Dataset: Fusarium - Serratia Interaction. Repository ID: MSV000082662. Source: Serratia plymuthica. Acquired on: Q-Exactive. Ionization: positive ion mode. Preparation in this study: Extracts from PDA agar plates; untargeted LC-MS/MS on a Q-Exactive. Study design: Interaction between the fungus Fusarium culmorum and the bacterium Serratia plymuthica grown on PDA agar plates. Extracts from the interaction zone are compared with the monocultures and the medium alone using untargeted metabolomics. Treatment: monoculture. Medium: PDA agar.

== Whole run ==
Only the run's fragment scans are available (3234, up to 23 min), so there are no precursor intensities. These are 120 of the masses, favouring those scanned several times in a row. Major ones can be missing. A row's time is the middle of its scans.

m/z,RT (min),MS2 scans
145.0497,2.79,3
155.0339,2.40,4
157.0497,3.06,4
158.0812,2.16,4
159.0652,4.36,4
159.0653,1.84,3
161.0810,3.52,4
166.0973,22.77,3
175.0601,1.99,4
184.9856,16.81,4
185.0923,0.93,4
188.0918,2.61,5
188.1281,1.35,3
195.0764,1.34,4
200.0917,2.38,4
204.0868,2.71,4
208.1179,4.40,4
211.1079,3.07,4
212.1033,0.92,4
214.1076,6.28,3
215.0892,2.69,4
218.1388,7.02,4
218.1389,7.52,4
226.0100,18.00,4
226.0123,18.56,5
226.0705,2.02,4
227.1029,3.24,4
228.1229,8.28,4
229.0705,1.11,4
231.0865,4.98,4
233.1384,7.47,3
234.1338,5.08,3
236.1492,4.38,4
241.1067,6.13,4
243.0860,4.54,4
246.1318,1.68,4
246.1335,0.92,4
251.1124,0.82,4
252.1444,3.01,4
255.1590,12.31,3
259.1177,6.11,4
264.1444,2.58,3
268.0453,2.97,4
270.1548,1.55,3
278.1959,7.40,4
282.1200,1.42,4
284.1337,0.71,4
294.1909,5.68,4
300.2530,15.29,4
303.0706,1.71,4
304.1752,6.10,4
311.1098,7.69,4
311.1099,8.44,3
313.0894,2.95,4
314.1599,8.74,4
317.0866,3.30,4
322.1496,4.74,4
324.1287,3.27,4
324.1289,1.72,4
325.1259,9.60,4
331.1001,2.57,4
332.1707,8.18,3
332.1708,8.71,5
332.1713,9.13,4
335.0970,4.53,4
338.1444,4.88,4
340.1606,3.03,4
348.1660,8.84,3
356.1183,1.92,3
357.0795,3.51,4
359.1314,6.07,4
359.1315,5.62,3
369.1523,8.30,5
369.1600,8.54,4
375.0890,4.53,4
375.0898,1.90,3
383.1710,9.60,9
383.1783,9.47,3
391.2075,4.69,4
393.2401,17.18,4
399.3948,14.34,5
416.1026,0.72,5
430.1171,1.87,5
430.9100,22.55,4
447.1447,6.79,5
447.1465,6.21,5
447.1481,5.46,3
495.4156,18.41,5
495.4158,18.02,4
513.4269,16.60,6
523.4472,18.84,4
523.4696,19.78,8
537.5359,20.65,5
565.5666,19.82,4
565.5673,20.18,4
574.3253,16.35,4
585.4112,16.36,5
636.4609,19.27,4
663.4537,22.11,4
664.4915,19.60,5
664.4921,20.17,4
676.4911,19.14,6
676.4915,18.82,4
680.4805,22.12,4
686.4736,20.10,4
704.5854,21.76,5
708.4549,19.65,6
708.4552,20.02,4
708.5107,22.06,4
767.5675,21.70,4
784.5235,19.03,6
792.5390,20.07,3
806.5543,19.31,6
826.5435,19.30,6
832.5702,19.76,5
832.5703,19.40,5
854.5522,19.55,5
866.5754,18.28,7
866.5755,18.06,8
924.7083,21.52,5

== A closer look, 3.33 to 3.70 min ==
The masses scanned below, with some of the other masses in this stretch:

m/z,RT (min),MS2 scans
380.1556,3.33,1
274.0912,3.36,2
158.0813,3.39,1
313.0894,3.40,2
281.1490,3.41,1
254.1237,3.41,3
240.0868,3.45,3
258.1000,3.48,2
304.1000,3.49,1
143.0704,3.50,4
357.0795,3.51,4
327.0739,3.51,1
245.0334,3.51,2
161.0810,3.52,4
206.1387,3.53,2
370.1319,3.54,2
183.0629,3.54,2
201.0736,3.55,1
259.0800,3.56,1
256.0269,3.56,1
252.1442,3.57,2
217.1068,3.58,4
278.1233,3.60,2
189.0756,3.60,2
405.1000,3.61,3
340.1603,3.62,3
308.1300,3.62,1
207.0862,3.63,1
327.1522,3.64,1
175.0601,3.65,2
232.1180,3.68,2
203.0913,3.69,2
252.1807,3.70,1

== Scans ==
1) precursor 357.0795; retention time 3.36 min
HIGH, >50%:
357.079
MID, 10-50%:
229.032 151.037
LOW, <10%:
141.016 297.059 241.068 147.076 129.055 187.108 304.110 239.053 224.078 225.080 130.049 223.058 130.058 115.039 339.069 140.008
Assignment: C13H18NaO10+; most likely C13H18O10 as [M+Na]+. No structure assigned. Class: Carboxylic acids and derivatives.
Fragment ions:
- m/z 115.039 C5H7O3+
- m/z 129.055 C6H9O3+
- m/z 141.016 C4H6NaO4+
- m/z 151.037 C6H8NaO3+
- m/z 223.058 C9H12NaO5+
- m/z 229.032 C7H10NaO7+
- m/z 239.053 C9H12NaO6+
- m/z 241.068 C9H14NaO6+
- m/z 297.059 C11H14NaO8+
- m/z 339.069 C13H16NaO9+
- m/z 357.079 C13H18NaO10+ (precursor)

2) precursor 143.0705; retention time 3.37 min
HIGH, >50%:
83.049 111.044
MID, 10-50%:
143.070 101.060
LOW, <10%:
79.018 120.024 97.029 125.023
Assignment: Ion formula C7H11O3+; adduct and structure open.
Fragment ions:
- m/z 79.018 C5H3O+
- m/z 83.049 C5H7O+
- m/z 101.060 C5H9O2+
- m/z 111.044 C6H7O2+
- m/z 143.070 C7H11O3+ (precursor)

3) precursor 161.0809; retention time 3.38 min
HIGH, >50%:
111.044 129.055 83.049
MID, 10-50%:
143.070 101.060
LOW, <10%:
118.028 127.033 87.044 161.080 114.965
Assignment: C7H13O4+; most likely C7H12O4 as [M+H]+. No structure assigned.
Chance of each structure for C7H12O4 [M+H]+:
- Methyl hexanedioate, COC(=O)CCCCC(=O)O 0.20
- pimelic acid, O=C(O)CCCCCC(=O)O 0.05
- something else 0.75
Fragment ions:
- m/z 83.049 C5H7O+
- m/z 87.044 C4H7O2+
- m/z 101.060 C5H9O2+
- m/z 111.044 C6H7O2+
- m/z 129.055 C6H9O3+
- m/z 143.070 C7H11O3+
- m/z 161.080 C7H13O4+ (precursor)

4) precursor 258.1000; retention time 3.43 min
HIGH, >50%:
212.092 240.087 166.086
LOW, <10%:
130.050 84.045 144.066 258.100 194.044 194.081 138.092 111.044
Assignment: Low-mass fragments fit 84.045 C4H6NO+.

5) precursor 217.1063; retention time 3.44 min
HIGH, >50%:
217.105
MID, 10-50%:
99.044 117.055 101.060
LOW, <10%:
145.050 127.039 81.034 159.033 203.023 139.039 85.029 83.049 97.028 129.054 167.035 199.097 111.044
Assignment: Tentative formulas, best first: C10H17O5+ 0.81. If C10H17O5+: assigned product ions: 145.050 C6H9O4+, 139.039 C7H7O3+, 129.054 C6H9O3+, 127.039 C6H7O3+, 117.055 C5H9O3+, 101.060 C5H9O2+, 99.044 C5H7O2+, 97.028 C5H5O2+, 85.029 C4H5O2+, 83.049 C5H7O+, 81.034 C5H5O+.

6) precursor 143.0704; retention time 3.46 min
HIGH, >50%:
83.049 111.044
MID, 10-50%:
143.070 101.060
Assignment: Ion formula C7H11O3+; adduct and structure open.
Chance of each structure for C7H10O3 [M+H]+:
- 4,4-dimethoxycyclopent-2-en-1-one, COC1(OC)C=CC(=O)C1 0.16
- 3,4-dimethoxycyclopent-2-en-1-one, COC1=CC(=O)CC1OC 0.11
- 3,5-dimethoxycyclopent-2-en-1-one, COC1=CC(=O)C(OC)C1 0.03
- something else 0.70
Fragment ions:
- m/z 83.049 C5H7O+
- m/z 101.060 C5H9O2+
- m/z 111.044 C6H7O2+
- m/z 143.070 C7H11O3+ (precursor)

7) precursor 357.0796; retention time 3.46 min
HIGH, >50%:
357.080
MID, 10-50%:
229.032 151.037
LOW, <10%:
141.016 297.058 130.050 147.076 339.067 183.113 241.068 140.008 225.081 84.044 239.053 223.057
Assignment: C13H18NaO10+; most likely C13H18O10 as [M+Na]+. No structure assigned. Class: Carboxylic acids and derivatives.
Fragment ions:
- m/z 141.016 C4H6NaO4+
- m/z 151.037 C6H8NaO3+
- m/z 223.057 C9H12NaO5+
- m/z 229.032 C7H10NaO7+
- m/z 239.053 C9H12NaO6+
- m/z 241.068 C9H14NaO6+
- m/z 297.058 C11H14NaO8+
- m/z 339.067 C13H16NaO9+
- m/z 357.080 C13H18NaO10+ (precursor)

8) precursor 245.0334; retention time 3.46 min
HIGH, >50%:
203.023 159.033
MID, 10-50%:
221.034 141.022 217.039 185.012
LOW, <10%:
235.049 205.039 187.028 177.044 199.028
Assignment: Likely calcium adduct ion: CaC8H13O6+.

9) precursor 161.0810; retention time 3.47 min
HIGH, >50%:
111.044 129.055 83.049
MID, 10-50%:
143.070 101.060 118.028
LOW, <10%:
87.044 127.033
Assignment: C7H13O4+; most likely C7H12O4 as [M+H]+. No structure assigned.
Chance of each structure for C7H12O4 [M+H]+:
- Methyl hexanedioate, COC(=O)CCCCC(=O)O 0.20
- pimelic acid, O=C(O)CCCCCC(=O)O 0.05
- something else 0.75
Fragment ions:
- m/z 83.049 C5H7O+
- m/z 87.044 C4H7O2+
- m/z 101.060 C5H9O2+
- m/z 111.044 C6H7O2+
- m/z 129.055 C6H9O3+
- m/z 143.070 C7H11O3+

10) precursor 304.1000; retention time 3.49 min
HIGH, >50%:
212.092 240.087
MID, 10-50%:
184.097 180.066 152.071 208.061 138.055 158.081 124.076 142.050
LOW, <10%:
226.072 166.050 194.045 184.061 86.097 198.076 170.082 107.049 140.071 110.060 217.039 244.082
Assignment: Low-mass fragments fit 152.071 C8H10NO2+, 142.050 C6H8NO3+, 124.076 C7H10NO+, 86.097 C5H12N+.

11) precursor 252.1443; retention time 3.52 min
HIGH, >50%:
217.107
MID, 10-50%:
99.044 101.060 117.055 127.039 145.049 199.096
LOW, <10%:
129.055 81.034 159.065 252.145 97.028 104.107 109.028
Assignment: C10H22NO6+; most likely C10H18O6 as [M+NH4]+. No structure assigned.
Fragment ions:
- m/z 81.034 C5H5O+
- m/z 99.044 C5H7O2+
- m/z 101.060 C5H9O2+
- m/z 117.055 C5H9O3+
- m/z 127.039 C6H7O3+
- m/z 129.055 C6H9O3+
- m/z 159.065 C7H11O4+
- m/z 199.096 C10H15O4+
- m/z 217.107 C10H17O5+
- m/z 252.145 C10H22NO6+ (precursor)

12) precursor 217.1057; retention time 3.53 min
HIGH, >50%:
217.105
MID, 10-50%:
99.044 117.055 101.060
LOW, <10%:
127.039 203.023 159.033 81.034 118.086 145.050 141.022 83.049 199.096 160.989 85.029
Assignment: Tentative formulas, best first: C8H18NaO5+ 0.16. Low-mass fragments fit 127.039 C6H7O3+, 117.055 C5H9O3+, 99.044 C5H7O2+, 81.034 C5H5O+.

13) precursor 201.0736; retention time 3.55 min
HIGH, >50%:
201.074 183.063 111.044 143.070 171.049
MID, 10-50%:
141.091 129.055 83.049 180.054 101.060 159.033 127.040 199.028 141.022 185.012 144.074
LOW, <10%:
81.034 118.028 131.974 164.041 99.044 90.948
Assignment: C7H14NaO5+; most likely C7H14O5 as [M+Na]+. No structure assigned.
Fragment ions:
- m/z 81.034 C5H5O+
- m/z 83.049 C5H7O+
- m/z 99.044 C5H7O2+
- m/z 101.060 C5H9O2+
- m/z 111.044 C6H7O2+
- m/z 127.040 C6H7O3+
- m/z 129.055 C6H9O3+
- m/z 143.070 C7H11O3+
- m/z 183.063 C7H12NaO4+
- m/z 201.074 C7H14NaO5+ (precursor)

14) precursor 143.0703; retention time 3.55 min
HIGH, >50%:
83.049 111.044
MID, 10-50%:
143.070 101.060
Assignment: Ion formula C7H11O3+; adduct and structure open.
Chance of each structure for C7H10O3 [M+H]+:
- 4,4-dimethoxycyclopent-2-en-1-one, COC1(OC)C=CC(=O)C1 0.16
- 3,4-dimethoxycyclopent-2-en-1-one, COC1=CC(=O)CC1OC 0.11
- 3,5-dimethoxycyclopent-2-en-1-one, COC1=CC(=O)C(OC)C1 0.03
- something else 0.70
Fragment ions:
- m/z 83.049 C5H7O+
- m/z 101.060 C5H9O2+
- m/z 111.044 C6H7O2+
- m/z 143.070 C7H11O3+ (precursor)

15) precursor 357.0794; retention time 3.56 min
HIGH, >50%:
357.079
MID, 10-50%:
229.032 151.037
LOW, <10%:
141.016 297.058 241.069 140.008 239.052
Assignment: C13H18NaO10+; most likely C13H18O10 as [M+Na]+. No structure assigned. Class: Carboxylic acids and derivatives.
Fragment ions:
- m/z 141.016 C4H6NaO4+
- m/z 151.037 C6H8NaO3+
- m/z 229.032 C7H10NaO7+
- m/z 239.052 C9H12NaO6+
- m/z 241.069 C9H14NaO6+
- m/z 297.058 C11H14NaO8+
- m/z 357.079 C13H18NaO10+ (precursor)

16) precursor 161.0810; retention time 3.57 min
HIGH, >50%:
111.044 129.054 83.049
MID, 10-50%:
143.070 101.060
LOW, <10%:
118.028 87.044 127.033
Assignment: Appears at about the same time as scan 13, and the two masses fit one molecule, C7H14O5, as [M+Na]+ there and [M+H-H2O]+ here. That would make the ion C7H13O4+.
Chance of each structure for C7H12O4 [M+H]+:
- Methyl hexanedioate, COC(=O)CCCCC(=O)O 0.20
- pimelic acid, O=C(O)CCCCCC(=O)O 0.05
- something else 0.75
Fragment ions:
- m/z 83.049 C5H7O+
- m/z 87.044 C4H7O2+
- m/z 101.060 C5H9O2+
- m/z 111.044 C6H7O2+
- m/z 129.054 C6H9O3+
- m/z 143.070 C7H11O3+

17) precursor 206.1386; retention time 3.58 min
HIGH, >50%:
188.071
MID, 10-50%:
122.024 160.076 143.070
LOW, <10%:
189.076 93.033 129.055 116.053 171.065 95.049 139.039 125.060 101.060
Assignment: Ion formula probably C9H20NO4+. Some main peaks are unassigned, so the spectrum may be mixed.

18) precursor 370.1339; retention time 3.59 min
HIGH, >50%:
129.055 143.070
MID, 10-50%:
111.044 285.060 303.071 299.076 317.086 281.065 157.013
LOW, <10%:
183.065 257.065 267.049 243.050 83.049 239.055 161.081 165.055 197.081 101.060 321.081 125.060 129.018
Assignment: C13H24NO11+; most likely C13H20O11 as [M+NH4]+. No structure assigned.
Fragment ions:
- m/z 83.049 C5H7O+
- m/z 101.060 C5H9O2+
- m/z 111.044 C6H7O2+
- m/z 125.060 C7H9O2+
- m/z 129.018 C5H5O4+
- m/z 129.055 C6H9O3+
- m/z 143.070 C7H11O3+
- m/z 157.013 C6H5O5+
- m/z 161.081 C7H13O4+
- m/z 165.055 C9H9O3+
- m/z 183.065 C9H11O4+
- m/z 197.081 C10H13O4+
- m/z 239.055 C11H11O6+
- m/z 243.050 C10H11O7+
- m/z 257.065 C11H13O7+
- m/z 267.049 C12H11O7+
- m/z 281.065 C13H13O7+
- m/z 285.060 C12H13O8+
- m/z 299.076 C13H15O8+
- m/z 303.071 C12H15O9+
- m/z 317.086 C13H17O9+
- m/z 321.081 C12H17O10+

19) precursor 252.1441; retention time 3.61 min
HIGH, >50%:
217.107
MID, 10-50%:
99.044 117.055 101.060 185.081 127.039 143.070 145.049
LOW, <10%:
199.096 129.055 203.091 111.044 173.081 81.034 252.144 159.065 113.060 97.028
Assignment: C10H22NO6+; most likely C10H18O6 as [M+NH4]+. No structure assigned.
Fragment ions:
- m/z 81.034 C5H5O+
- m/z 99.044 C5H7O2+
- m/z 101.060 C5H9O2+
- m/z 111.044 C6H7O2+
- m/z 117.055 C5H9O3+
- m/z 127.039 C6H7O3+
- m/z 129.055 C6H9O3+
- m/z 143.070 C7H11O3+
- m/z 173.081 C8H13O4+
- m/z 185.081 C9H13O4+
- m/z 199.096 C10H15O4+
- m/z 203.091 C9H15O5+
- m/z 217.107 C10H17O5+
- m/z 252.144 C10H22NO6+ (precursor)

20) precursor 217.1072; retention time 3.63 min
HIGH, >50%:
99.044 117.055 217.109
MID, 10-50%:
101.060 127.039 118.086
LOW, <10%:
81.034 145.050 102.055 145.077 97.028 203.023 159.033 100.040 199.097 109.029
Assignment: Low-mass fragments fit 117.055 C5H9O3+, 101.060 C5H9O2+, 99.044 C5H7O2+, 81.034 C5H5O+.

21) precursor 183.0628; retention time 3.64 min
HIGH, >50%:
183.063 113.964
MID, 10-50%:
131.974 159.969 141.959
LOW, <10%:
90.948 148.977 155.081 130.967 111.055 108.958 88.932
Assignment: This mass peaks at the same time as that of scan 3, and together they fit one molecule, C7H12O4, as [M+H]+ there and [M+Na]+ here. The ion is then C7H12NaO4+.

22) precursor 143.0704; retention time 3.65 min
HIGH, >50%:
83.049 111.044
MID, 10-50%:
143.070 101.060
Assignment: Ion formula C7H11O3+; adduct and structure open.
Fragment ions:
- m/z 83.049 C5H7O+
- m/z 101.060 C5H9O2+
- m/z 111.044 C6H7O2+
- m/z 143.070 C7H11O3+ (precursor)

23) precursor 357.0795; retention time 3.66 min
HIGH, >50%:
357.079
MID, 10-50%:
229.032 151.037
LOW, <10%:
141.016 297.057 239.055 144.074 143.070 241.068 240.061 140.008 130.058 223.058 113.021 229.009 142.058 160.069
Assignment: C13H18NaO10+; most likely C13H18O10 as [M+Na]+. No structure assigned. Class: Carboxylic acids and derivatives.
Fragment ions:
- m/z 141.016 C4H6NaO4+
- m/z 143.070 C7H11O3+
- m/z 151.037 C6H8NaO3+
- m/z 229.032 C7H10NaO7+
- m/z 239.055 C11H11O6+
- m/z 241.068 C9H14NaO6+
- m/z 297.057 C11H14NaO8+
- m/z 357.079 C13H18NaO10+ (precursor)

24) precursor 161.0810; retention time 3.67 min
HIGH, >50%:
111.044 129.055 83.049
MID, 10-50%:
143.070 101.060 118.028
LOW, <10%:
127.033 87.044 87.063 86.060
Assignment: Comes out with scan 13, and together they fit one molecule, C7H14O5, as [M+Na]+ there and [M+H-H2O]+ here. So this ion is probably C7H13O4+.
Chance of each structure for C7H12O4 [M+H]+:
- Methyl hexanedioate, COC(=O)CCCCC(=O)O 0.20
- pimelic acid, O=C(O)CCCCCC(=O)O 0.05
- something else 0.75
Fragment ions:
- m/z 83.049 C5H7O+
- m/z 87.044 C4H7O2+
- m/z 101.060 C5H9O2+
- m/z 111.044 C6H7O2+
- m/z 129.055 C6H9O3+
- m/z 143.070 C7H11O3+

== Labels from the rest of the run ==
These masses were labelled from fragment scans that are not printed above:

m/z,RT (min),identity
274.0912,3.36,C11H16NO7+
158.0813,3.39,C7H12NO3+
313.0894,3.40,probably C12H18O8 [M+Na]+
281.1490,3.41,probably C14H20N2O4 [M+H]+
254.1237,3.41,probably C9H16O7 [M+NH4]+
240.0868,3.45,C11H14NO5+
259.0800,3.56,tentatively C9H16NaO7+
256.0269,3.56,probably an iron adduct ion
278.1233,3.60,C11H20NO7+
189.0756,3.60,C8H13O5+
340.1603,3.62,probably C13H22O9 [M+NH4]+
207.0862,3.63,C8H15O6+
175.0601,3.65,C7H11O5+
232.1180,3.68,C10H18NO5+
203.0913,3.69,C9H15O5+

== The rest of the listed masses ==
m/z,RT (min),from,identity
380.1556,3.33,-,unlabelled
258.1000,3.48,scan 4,unlabelled
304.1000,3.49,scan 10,unlabelled
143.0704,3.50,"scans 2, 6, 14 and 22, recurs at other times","C7H11O3+ (perhaps background, or a peak's tail)"
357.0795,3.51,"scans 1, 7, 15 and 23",probably C13H18O10 [M+Na]+
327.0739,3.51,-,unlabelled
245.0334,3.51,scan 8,probably a calcium adduct ion
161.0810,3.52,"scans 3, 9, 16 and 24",probably C7H12O4 [M+H]+
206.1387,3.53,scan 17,tentatively C9H20NO4+ (the spectrum may be mixed)
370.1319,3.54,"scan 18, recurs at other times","probably C13H20O11 [M+NH4]+ (perhaps background, or a peak's tail)"
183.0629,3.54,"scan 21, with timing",probably [M+Na]+ of the molecule that gives 161.0810 (C7H12O4)
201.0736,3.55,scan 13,probably C7H14O5 [M+Na]+
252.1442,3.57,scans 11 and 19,probably C10H18O6 [M+NH4]+
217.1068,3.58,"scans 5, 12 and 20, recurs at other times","unlabelled (perhaps background, or a peak's tail)"
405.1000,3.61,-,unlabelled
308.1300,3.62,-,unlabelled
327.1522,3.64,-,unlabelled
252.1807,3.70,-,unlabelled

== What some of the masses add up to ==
- At 3.52 min, 2 masses probably come from one molecule, C7H12O4: 161.0810 [M+H]+ and 183.0629 [M+Na]+.